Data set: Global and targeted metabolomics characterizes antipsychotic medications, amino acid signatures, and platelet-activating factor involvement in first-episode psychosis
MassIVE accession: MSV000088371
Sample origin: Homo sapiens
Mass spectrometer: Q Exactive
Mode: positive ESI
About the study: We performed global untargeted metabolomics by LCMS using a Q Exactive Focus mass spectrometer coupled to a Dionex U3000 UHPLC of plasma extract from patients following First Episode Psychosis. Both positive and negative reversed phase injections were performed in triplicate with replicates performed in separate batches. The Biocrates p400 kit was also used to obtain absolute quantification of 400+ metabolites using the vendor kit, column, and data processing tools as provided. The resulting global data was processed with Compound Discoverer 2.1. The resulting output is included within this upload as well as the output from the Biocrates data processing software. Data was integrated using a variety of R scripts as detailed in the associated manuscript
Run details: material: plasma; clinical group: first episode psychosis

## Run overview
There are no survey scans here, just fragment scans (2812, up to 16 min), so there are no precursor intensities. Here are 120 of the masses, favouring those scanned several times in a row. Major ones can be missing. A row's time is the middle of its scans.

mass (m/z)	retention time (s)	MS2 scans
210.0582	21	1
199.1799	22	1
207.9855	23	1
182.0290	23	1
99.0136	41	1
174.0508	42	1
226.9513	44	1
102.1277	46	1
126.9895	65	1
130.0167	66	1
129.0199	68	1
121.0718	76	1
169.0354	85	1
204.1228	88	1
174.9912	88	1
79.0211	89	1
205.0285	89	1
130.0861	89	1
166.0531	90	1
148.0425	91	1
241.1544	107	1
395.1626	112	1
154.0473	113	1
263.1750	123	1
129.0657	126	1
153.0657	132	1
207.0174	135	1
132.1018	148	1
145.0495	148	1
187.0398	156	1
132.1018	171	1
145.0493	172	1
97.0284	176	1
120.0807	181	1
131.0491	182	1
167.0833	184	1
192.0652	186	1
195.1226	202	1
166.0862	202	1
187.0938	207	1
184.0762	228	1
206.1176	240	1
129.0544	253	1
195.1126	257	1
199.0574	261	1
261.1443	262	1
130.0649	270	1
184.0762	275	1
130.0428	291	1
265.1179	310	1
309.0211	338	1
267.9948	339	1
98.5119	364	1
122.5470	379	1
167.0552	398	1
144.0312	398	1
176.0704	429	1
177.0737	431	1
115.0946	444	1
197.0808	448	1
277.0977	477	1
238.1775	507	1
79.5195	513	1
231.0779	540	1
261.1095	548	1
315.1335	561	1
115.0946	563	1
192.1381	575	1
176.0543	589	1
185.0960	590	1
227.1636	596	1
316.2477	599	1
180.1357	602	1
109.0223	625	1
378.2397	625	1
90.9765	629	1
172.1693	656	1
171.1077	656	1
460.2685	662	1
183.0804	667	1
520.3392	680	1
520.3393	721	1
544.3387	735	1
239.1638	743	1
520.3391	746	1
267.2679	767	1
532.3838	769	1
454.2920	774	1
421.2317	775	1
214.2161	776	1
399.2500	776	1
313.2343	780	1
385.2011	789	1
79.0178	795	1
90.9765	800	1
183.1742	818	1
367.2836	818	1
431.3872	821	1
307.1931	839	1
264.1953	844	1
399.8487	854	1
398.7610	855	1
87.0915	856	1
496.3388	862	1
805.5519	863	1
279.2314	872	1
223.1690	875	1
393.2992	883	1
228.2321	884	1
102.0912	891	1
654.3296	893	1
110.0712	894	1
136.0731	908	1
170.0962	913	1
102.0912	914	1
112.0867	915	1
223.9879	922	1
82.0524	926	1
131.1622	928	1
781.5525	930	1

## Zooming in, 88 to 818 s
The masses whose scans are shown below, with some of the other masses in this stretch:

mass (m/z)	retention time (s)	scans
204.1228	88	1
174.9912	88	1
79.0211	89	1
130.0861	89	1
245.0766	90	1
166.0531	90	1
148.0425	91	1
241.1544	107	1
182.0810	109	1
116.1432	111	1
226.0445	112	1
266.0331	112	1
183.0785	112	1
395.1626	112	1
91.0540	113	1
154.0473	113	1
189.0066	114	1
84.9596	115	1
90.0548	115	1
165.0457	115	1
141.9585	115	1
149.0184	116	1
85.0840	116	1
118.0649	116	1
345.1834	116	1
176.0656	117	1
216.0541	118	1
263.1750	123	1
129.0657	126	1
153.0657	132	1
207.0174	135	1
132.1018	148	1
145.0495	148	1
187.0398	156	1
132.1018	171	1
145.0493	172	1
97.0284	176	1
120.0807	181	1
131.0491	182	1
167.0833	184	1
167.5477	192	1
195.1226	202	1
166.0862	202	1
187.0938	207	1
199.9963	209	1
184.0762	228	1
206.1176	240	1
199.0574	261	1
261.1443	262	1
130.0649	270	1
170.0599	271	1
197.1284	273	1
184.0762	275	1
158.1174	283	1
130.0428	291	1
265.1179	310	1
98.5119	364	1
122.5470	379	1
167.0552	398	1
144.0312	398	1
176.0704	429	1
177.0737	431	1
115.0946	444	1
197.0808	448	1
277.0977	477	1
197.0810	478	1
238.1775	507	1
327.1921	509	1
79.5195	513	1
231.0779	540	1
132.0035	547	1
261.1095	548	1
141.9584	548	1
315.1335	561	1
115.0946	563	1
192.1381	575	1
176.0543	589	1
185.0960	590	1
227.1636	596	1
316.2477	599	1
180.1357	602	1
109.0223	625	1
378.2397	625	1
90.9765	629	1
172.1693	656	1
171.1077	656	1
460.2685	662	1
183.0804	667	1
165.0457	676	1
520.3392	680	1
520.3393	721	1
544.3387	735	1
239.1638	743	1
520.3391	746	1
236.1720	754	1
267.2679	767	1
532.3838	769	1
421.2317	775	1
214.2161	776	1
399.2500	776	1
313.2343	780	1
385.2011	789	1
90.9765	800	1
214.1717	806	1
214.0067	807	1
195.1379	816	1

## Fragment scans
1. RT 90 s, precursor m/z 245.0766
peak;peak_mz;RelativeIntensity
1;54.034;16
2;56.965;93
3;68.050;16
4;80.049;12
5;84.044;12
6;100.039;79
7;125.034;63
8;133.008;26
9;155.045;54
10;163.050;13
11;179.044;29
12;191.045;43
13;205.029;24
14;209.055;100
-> [M+H]+ of C9H12N2O6; best candidate, uncertain: Pseudouridine, O=c1[nH]cc(C2OC(CO)C(O)C2O)c(=O)[nH]1. Confidence 0.66.
Structure candidates for C9H12N2O6 [M+H]+, most likely first: Pseudouridine, O=c1[nH]cc(C2OC(CO)C(O)C2O)c(=O)[nH]1 (0.66); O=c1[nH]c(=O)c(C2NC(CO)C(O)C2O)co1 (0.07); 5-(3,4,5-trihydroxyoxan-2-yl)-1H-pyrimidine-2,4-dione, O=c1[nH]cc(C2OCC(O)C(O)C2O)c(=O)[nH]1 (0.07); O=c1[nH]cc(C2(O)CC(O)C(CO)O2)c(=O)[nH]1 (0.04); something else (0.16)
Assigned peaks: m/z 54.034 C3H4N+; m/z 68.050 C4H6N+; m/z 80.049 C5H6N+; m/z 84.044 C4H6NO+; m/z 100.039 C4H6NO2+; m/z 125.034 C5H5N2O2+; m/z 155.045 C6H7N2O3+ loss of C3H6O3; m/z 163.050 C8H7N2O2+; m/z 179.044 C8H7N2O3+; m/z 191.045 C9H7N2O3+ loss of 3 H2O; m/z 209.055 C9H9N2O4+ loss of 2 H2O

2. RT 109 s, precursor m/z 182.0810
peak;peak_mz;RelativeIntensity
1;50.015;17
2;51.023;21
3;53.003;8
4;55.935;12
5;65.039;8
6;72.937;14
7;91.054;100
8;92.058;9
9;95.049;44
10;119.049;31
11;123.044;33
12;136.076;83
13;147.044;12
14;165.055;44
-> C9H11NO3, [M+H]+: Tyrosine or an isomer (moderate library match). NC(Cc1ccc(O)cc1)C(=O)O.
Assigned peaks: m/z 65.039 C5H5+; m/z 91.054 C7H7+ loss of C2H5NO3; m/z 95.049 C6H7O+ loss of C3H5NO2; m/z 119.049 C8H7O+ loss of CH5NO2; m/z 123.044 C7H7O2+ loss of C2H5NO; m/z 136.076 C8H10NO+ loss of CH2O2; m/z 147.044 C9H7O2+ loss of H2O + NH3; m/z 165.055 C9H9O3+ loss of NH3

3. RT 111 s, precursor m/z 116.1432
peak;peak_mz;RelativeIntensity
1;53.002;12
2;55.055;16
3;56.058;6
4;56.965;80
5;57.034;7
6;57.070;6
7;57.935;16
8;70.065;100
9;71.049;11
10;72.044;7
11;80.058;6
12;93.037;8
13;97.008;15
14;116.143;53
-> Tentative composition C7H18N+. This scan alone may not settle the call. Some main peaks are unassigned, so the spectrum may be mixed.

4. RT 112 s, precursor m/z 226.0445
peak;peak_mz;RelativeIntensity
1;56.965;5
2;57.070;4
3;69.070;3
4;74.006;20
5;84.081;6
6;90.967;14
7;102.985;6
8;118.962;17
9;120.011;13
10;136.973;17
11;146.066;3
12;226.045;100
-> Elutes with scan 2, and together they fit one molecule, C9H11NO3, as [M+H]+ there and [M+2Na-H]+ here. Without that clue: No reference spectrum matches. Formula: undetermined.

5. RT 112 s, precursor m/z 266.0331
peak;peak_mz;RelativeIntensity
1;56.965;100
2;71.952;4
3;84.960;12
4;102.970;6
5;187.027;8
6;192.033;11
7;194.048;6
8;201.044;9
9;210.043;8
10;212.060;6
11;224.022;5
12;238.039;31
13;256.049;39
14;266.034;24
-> Likely calcium adduct ion: CaC10H12NO5+. Confidence 0.93.

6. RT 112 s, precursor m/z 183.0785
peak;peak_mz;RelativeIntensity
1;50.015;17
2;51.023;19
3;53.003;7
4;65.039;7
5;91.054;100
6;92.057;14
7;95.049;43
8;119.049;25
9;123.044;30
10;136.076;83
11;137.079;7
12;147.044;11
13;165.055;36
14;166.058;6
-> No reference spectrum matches. Formula: undetermined. Fragments with one fitting formula: 95.049 C6H7O+, 91.054 C7H7+, 65.039 C5H5+, 51.023 C4H3+. Possible markers: 91.054 (benzyl or tropylium).

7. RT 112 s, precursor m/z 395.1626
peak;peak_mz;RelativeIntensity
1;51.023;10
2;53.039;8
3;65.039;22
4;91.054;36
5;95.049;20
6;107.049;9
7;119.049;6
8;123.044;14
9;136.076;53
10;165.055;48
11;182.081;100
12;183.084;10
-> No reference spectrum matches. Ranked ion formulas (unconfirmed): C19H27N2O5S+, score 0.64. The first would be C19H26N2O5S as [M+H]+. Under C19H27N2O5S+: fragment formulas: 182.081 C9H12NO3+, 165.055 C9H9O3+, 136.076 C8H10NO+, 123.044 C7H7O2+, 119.049 C8H7O+, 107.049 C7H7O+, 95.049 C6H7O+, 91.054 C7H7+, 65.039 C5H5+, 53.039 C4H5+, 51.023 C4H3+.

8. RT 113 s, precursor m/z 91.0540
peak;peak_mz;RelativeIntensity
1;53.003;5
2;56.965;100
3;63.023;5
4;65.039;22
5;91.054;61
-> Ion formula C7H7+; adduct and structure open. May be an in-source fragment. Some main peaks are unassigned, so the spectrum may be mixed.

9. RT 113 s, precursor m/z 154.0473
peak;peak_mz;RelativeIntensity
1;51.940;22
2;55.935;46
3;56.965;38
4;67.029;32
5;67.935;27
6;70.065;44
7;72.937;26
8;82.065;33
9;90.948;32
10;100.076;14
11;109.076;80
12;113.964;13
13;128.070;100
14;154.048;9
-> Ion formula C5H9NNaO3+; adduct and structure open. This ion alone may not settle the call. Some main peaks are unassigned, so the spectrum may be mixed.

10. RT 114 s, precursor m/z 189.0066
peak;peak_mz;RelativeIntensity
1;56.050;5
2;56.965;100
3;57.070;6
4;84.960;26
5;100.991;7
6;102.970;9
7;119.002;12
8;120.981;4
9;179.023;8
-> Likely calcium adduct ion: CaC5H9O5+. Confidence 0.65.

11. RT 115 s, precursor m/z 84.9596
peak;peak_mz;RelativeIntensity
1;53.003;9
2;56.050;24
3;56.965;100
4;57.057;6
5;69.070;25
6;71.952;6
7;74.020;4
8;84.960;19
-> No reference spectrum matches. Formula: undetermined. Losses from the precursor: CO to 56.965.

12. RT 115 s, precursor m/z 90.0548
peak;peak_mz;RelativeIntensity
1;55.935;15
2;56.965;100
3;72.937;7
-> Tentative composition C3H8NO2+. Some main peaks are unassigned, so the spectrum may be mixed.

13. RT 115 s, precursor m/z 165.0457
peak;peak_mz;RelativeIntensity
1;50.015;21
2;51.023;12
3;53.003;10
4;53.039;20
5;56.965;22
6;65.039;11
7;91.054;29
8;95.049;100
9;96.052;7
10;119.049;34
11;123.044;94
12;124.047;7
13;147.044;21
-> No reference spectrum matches. Formula: undetermined. Fragments with one fitting formula: 91.054 C7H7+, 65.039 C5H5+, 53.039 C4H5+, 51.023 C4H3+. Possible markers: 91.054 (benzyl or tropylium).

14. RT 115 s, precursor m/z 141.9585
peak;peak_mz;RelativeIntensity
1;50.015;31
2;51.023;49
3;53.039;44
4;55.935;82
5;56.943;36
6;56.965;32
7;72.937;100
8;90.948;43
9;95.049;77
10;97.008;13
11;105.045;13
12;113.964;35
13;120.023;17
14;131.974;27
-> Likely iron adduct ion: FeC3H4NO2+. Confidence 0.97.

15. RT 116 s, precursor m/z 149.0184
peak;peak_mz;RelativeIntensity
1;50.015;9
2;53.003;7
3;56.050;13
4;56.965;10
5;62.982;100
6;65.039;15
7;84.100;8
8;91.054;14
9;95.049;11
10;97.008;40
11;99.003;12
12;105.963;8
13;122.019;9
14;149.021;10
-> Likely inorganic or metal-containing ion. This scan alone may not settle the call. Confidence 0.78.

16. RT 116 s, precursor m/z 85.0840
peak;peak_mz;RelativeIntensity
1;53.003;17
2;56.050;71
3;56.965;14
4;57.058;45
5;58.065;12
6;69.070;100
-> Tentative composition C5H10N+. The selected precursor is its M+1 isotope peak.

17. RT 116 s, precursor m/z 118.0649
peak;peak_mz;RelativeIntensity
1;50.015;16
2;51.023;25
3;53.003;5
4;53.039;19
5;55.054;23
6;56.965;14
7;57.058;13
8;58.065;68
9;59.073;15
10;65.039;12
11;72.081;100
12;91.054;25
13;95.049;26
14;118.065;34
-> Ion formula C8H8N+; adduct and structure open.

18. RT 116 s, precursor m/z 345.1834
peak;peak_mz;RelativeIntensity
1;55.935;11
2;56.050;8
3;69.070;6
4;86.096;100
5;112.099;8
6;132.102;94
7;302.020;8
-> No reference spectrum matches. Ranked ion formulas (unconfirmed): C16H29N2O4S+, score 0.42. Fragments with one fitting formula: 132.102 C6H14NO2+, 86.096 C5H12N+, 69.070 C5H9+, 56.050 C3H6N+. Possible markers: 86.096 (leucine or isoleucine immonium).

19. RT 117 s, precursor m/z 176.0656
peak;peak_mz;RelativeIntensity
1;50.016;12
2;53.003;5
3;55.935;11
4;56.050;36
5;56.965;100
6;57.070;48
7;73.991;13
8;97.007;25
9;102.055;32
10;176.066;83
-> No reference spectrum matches. Formula: undetermined. Fragments with one fitting formula: 102.055 C4H8NO2+.

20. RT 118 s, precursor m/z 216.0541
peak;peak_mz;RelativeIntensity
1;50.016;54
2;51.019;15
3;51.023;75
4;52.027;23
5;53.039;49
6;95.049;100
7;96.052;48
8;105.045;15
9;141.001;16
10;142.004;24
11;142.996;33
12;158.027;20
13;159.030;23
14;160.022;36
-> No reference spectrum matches. Formula: undetermined. Fragments with one fitting formula: 105.045 C6H5N2+, 95.049 C6H7O+, 53.039 C4H5+, 51.023 C4H3+.

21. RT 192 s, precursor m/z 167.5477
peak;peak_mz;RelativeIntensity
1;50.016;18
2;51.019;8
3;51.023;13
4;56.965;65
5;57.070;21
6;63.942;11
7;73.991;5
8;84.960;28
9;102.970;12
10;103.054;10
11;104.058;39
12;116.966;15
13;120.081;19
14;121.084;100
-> Likely inorganic or metal-containing ion. This scan alone may not settle the call. Confidence 0.78.

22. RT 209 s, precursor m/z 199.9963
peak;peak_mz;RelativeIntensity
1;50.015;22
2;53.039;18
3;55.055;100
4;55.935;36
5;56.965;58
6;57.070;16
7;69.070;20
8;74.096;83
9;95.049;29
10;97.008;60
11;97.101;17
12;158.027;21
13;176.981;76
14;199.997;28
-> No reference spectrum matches. Formula: undetermined.

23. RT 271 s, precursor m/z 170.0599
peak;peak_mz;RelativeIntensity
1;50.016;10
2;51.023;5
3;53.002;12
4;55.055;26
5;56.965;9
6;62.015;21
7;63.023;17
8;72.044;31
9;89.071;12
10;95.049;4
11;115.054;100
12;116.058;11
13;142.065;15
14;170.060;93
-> Ion formula C11H8NO+; adduct and structure open. Confidence 1.00.
Structure candidates for C11H9NO2 [M+H-H2O]+, most likely first: 3-amino-2-naphthoic acid, Nc1cc2ccccc2cc1C(=O)O (0.07); Indoleacrylic acid, O=C(O)C=Cc1c[nH]c2ccccc12 (0.03); something else (0.90)
Assigned peaks: m/z 50.016 C4H2+•; m/z 51.023 C4H3+; m/z 53.002 C3HO+; m/z 63.023 C5H3+; m/z 115.054 C9H7+ loss of C2HNO; m/z 142.065 C10H8N+ loss of CO; m/z 170.060 C11H8NO+ precursor

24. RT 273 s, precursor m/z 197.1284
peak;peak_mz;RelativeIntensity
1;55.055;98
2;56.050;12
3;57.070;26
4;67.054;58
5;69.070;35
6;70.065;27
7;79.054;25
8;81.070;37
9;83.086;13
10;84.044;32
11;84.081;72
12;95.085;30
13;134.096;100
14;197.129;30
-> Ion formula C10H17N2O2+; adduct and structure open. Confidence 0.90.
Structure candidates for C10H16N2O2 [M+H]+, most likely first: 1,8-diisocyanatooctane, O=C=NCCCCCCCCN=C=O (0.25); 1,2-diisocyanatooctane, CCCCCCC(CN=C=O)N=C=O (0.04); 1,7-diisocyanato-4-methylheptane, CC(CCCN=C=O)CCCN=C=O (0.03); something else (0.68)
Assigned peaks: m/z 55.055 C4H7+; m/z 56.050 C3H6N+; m/z 57.070 C4H9+; m/z 67.054 C5H7+; m/z 69.070 C5H9+; m/z 70.065 C4H8N+; m/z 79.054 C6H7+; m/z 81.070 C6H9+; m/z 83.086 C6H11+; m/z 84.044 C4H6NO+; m/z 84.081 C5H10N+; m/z 95.085 C7H11+; m/z 134.096 C9H12N+ loss of CH5NO2; m/z 197.129 C10H17N2O2+ precursor

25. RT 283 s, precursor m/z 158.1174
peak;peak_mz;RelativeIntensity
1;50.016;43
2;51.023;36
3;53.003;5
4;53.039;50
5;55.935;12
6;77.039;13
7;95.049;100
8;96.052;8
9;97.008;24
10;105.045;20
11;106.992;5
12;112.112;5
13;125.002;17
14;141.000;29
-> Ion formula C8H16NO2+; adduct and structure open. Confidence 0.99.
Assigned peaks: m/z 50.016 C4H2+•; m/z 51.023 C4H3+; m/z 53.003 C3HO+; m/z 53.039 C4H5+; m/z 77.039 C6H5+; m/z 95.049 C6H7O+; m/z 112.112 C7H14N+ loss of CH2O2

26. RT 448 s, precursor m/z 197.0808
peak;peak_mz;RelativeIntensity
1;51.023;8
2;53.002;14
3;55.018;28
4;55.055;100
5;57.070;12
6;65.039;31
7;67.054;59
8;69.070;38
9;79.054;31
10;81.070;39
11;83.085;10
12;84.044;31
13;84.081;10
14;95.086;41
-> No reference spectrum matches. Formula: undetermined. Losses from the precursor: C5H8O4 to 65.039. Fragments with one fitting formula: 95.086 C7H11+, 83.085 C6H11+, 81.070 C6H9+, 79.054 C6H7+, 69.070 C5H9+, 67.054 C5H7+, 65.039 C5H5+, 57.070 C4H9+, 55.055 C4H7+, 55.018 C3H3O+, 51.023 C4H3+.

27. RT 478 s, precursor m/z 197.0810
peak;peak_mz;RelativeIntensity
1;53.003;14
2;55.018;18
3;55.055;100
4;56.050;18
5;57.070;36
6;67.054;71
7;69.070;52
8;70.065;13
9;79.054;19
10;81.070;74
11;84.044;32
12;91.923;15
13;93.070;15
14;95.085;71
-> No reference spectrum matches. Formula: undetermined. Fragments with one fitting formula: 95.085 C7H11+, 93.070 C7H9+, 81.070 C6H9+, 79.054 C6H7+, 69.070 C5H9+, 67.054 C5H7+, 57.070 C4H9+, 56.050 C3H6N+, 55.055 C4H7+, 55.018 C3H3O+.

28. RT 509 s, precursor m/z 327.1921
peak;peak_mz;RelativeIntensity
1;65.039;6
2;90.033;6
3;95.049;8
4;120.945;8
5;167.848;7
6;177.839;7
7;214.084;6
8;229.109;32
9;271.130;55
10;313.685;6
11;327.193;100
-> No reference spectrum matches. Formula: undetermined. Losses from the precursor: C4H8 to 271.130. Fragments with one fitting formula: 95.049 C6H7O+, 65.039 C5H5+.

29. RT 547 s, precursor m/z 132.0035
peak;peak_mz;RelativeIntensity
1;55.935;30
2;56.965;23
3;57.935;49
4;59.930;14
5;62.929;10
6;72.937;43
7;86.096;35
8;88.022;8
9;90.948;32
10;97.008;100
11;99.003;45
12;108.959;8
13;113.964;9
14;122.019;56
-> Likely inorganic or metal-containing ion. This scan alone may not settle the call. Confidence 0.78.

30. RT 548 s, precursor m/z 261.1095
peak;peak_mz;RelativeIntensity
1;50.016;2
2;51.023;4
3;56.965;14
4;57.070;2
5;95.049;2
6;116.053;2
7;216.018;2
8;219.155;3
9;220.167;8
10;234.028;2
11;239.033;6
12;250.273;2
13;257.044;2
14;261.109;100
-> Ion formula C13H18NaO4+; adduct and structure open. This ion alone may not settle the call.

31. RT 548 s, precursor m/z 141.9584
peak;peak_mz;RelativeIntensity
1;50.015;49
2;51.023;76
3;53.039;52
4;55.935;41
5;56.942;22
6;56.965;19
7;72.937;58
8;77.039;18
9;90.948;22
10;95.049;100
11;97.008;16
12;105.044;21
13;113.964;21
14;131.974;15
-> Likely iron adduct ion: FeC3H4NO2+. Confidence 0.97.

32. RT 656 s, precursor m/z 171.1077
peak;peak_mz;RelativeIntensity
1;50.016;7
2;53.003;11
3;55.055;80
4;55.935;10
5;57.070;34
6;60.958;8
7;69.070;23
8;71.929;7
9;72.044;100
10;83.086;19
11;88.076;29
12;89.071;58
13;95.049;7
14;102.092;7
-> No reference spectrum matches. Formula: undetermined.

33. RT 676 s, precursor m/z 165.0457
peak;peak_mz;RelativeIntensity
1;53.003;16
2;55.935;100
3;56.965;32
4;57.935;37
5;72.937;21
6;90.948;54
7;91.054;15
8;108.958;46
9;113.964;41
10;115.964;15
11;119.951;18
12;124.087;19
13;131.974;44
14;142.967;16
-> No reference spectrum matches. Formula: undetermined. Fragments with one fitting formula: 91.054 C7H7+.

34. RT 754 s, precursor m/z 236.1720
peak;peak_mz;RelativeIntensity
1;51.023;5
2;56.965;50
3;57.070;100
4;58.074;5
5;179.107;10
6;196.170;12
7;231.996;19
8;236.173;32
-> [M+H]+ of C15H22O2, probably 3,5-Ditert-butyl-4-hydroxybenzaldehyde, CC(C)(C)c1cc(C=O)cc(C(C)(C)C)c1O. The selected precursor is its M+1 isotope peak. Confidence 0.77.

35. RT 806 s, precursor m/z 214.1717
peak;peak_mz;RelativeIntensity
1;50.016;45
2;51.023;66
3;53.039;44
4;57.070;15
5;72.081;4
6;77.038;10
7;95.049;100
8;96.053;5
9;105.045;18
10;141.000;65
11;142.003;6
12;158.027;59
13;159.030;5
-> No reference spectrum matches. Formula: undetermined.

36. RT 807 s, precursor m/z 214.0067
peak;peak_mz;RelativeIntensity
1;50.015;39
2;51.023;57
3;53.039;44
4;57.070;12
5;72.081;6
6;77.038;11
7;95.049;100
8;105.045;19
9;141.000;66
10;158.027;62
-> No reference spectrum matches. Formula: undetermined.

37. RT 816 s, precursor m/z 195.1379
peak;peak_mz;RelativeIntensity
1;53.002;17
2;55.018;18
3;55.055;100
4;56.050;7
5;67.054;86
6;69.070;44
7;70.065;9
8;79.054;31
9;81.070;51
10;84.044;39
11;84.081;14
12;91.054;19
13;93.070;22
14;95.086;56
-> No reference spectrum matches. Formula: undetermined. Fragments with one fitting formula: 95.086 C7H11+, 93.070 C7H9+, 91.054 C7H7+, 81.070 C6H9+, 79.054 C6H7+, 69.070 C5H9+, 67.054 C5H7+, 55.055 C4H7+, 55.018 C3H3O+. Possible markers: 91.054 (benzyl or tropylium).

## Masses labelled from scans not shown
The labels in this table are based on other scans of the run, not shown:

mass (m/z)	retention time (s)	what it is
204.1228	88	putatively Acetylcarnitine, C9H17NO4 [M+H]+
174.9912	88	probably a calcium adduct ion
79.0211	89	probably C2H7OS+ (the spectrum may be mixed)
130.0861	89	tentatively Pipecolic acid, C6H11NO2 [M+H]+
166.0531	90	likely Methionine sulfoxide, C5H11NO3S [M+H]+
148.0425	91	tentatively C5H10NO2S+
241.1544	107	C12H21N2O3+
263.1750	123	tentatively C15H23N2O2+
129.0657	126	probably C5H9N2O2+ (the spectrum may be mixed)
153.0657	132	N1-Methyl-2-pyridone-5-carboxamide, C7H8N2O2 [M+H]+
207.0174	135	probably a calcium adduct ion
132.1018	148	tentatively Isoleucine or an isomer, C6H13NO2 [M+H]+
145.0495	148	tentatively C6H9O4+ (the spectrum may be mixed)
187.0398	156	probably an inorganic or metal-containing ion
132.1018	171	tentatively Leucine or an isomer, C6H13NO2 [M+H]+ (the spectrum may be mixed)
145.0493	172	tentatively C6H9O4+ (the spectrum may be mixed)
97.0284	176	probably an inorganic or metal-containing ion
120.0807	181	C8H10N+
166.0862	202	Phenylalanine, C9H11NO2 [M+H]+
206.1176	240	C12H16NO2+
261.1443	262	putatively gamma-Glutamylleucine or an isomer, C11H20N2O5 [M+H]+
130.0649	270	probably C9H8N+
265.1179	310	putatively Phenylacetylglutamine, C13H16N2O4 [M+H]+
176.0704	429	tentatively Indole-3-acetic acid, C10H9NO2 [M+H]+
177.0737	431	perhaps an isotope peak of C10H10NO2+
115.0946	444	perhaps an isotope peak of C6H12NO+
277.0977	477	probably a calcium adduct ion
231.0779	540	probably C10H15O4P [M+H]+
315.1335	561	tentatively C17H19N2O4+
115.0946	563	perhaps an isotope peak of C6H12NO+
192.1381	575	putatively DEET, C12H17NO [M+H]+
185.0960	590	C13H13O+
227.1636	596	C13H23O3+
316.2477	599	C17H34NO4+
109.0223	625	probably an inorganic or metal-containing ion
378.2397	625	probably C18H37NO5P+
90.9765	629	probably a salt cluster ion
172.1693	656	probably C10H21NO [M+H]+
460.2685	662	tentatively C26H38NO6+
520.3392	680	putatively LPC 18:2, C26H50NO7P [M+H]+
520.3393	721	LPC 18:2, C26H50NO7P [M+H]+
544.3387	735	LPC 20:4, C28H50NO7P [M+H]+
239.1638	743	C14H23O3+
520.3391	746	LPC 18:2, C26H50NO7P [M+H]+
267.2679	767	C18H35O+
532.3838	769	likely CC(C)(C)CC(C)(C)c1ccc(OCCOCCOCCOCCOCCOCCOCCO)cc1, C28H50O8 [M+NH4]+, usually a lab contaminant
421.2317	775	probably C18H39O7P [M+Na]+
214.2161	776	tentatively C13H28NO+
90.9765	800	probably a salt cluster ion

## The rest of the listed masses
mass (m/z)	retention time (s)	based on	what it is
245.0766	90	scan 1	tentatively Pseudouridine, C9H12N2O6 [M+H]+
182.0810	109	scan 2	tentatively Tyrosine or an isomer, C9H11NO3 [M+H]+
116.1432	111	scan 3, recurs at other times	tentatively C7H18N+ (the spectrum may be mixed) (perhaps background, or a peak's tail)
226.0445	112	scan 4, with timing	probably [M+2Na-H]+ of the molecule that gives 182.0810 (tentatively Tyrosine or an isomer)
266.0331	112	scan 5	probably a calcium adduct ion
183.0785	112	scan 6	no label
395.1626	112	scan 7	no label
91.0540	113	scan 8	probably C7H7+ (the spectrum may be mixed)
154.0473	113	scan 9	probably C5H9NNaO3+ (the spectrum may be mixed)
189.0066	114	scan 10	probably a calcium adduct ion
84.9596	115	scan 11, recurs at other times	no label (perhaps background, or a peak's tail)
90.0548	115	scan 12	tentatively C3H8NO2+ (the spectrum may be mixed)
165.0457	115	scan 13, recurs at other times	no label (perhaps background, or a peak's tail)
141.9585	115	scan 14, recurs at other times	probably an iron adduct ion (perhaps background, or a peak's tail)
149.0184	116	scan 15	probably an inorganic or metal-containing ion
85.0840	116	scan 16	perhaps an isotope peak of C5H10N+
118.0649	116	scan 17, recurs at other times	probably C8H8N+ (perhaps background, or a peak's tail)
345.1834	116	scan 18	no label
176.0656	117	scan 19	no label
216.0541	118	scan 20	no label
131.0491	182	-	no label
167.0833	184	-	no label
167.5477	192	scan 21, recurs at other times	probably an inorganic or metal-containing ion (perhaps background, or a peak's tail)
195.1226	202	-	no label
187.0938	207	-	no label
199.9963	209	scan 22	no label
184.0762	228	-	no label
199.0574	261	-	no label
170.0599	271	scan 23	C11H8NO+
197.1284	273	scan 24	C10H17N2O2+
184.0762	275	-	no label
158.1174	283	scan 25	C8H16NO2+
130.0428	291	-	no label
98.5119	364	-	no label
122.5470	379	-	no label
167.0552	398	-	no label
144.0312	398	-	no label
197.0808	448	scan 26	no label
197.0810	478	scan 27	no label
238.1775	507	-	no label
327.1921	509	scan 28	no label
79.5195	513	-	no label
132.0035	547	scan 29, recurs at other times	probably an inorganic or metal-containing ion (perhaps background, or a peak's tail)
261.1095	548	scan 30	probably C13H18NaO4+
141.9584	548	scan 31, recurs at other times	probably an iron adduct ion (perhaps background, or a peak's tail)
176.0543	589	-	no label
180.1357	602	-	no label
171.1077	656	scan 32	no label
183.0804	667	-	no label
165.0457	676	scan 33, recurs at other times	no label (perhaps background, or a peak's tail)
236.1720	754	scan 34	perhaps an isotope peak of C15H23O2+
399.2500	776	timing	probably [M+H]+ of the molecule that gives 421.2317 (C18H39O7P)
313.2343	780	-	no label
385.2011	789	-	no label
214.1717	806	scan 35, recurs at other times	no label (perhaps background, or a peak's tail)
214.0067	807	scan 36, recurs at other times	no label (perhaps background, or a peak's tail)
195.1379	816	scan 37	no label

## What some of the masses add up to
- At 109 s, 2 masses probably come from one molecule, tentatively Tyrosine or an isomer (C9H11NO3): 182.0810 [M+H]+ and 226.0445 [M+2Na-H]+.
- At 775 s, 2 masses probably come from one molecule, C18H39O7P: 421.2317 [M+Na]+ and 399.2500 [M+H]+.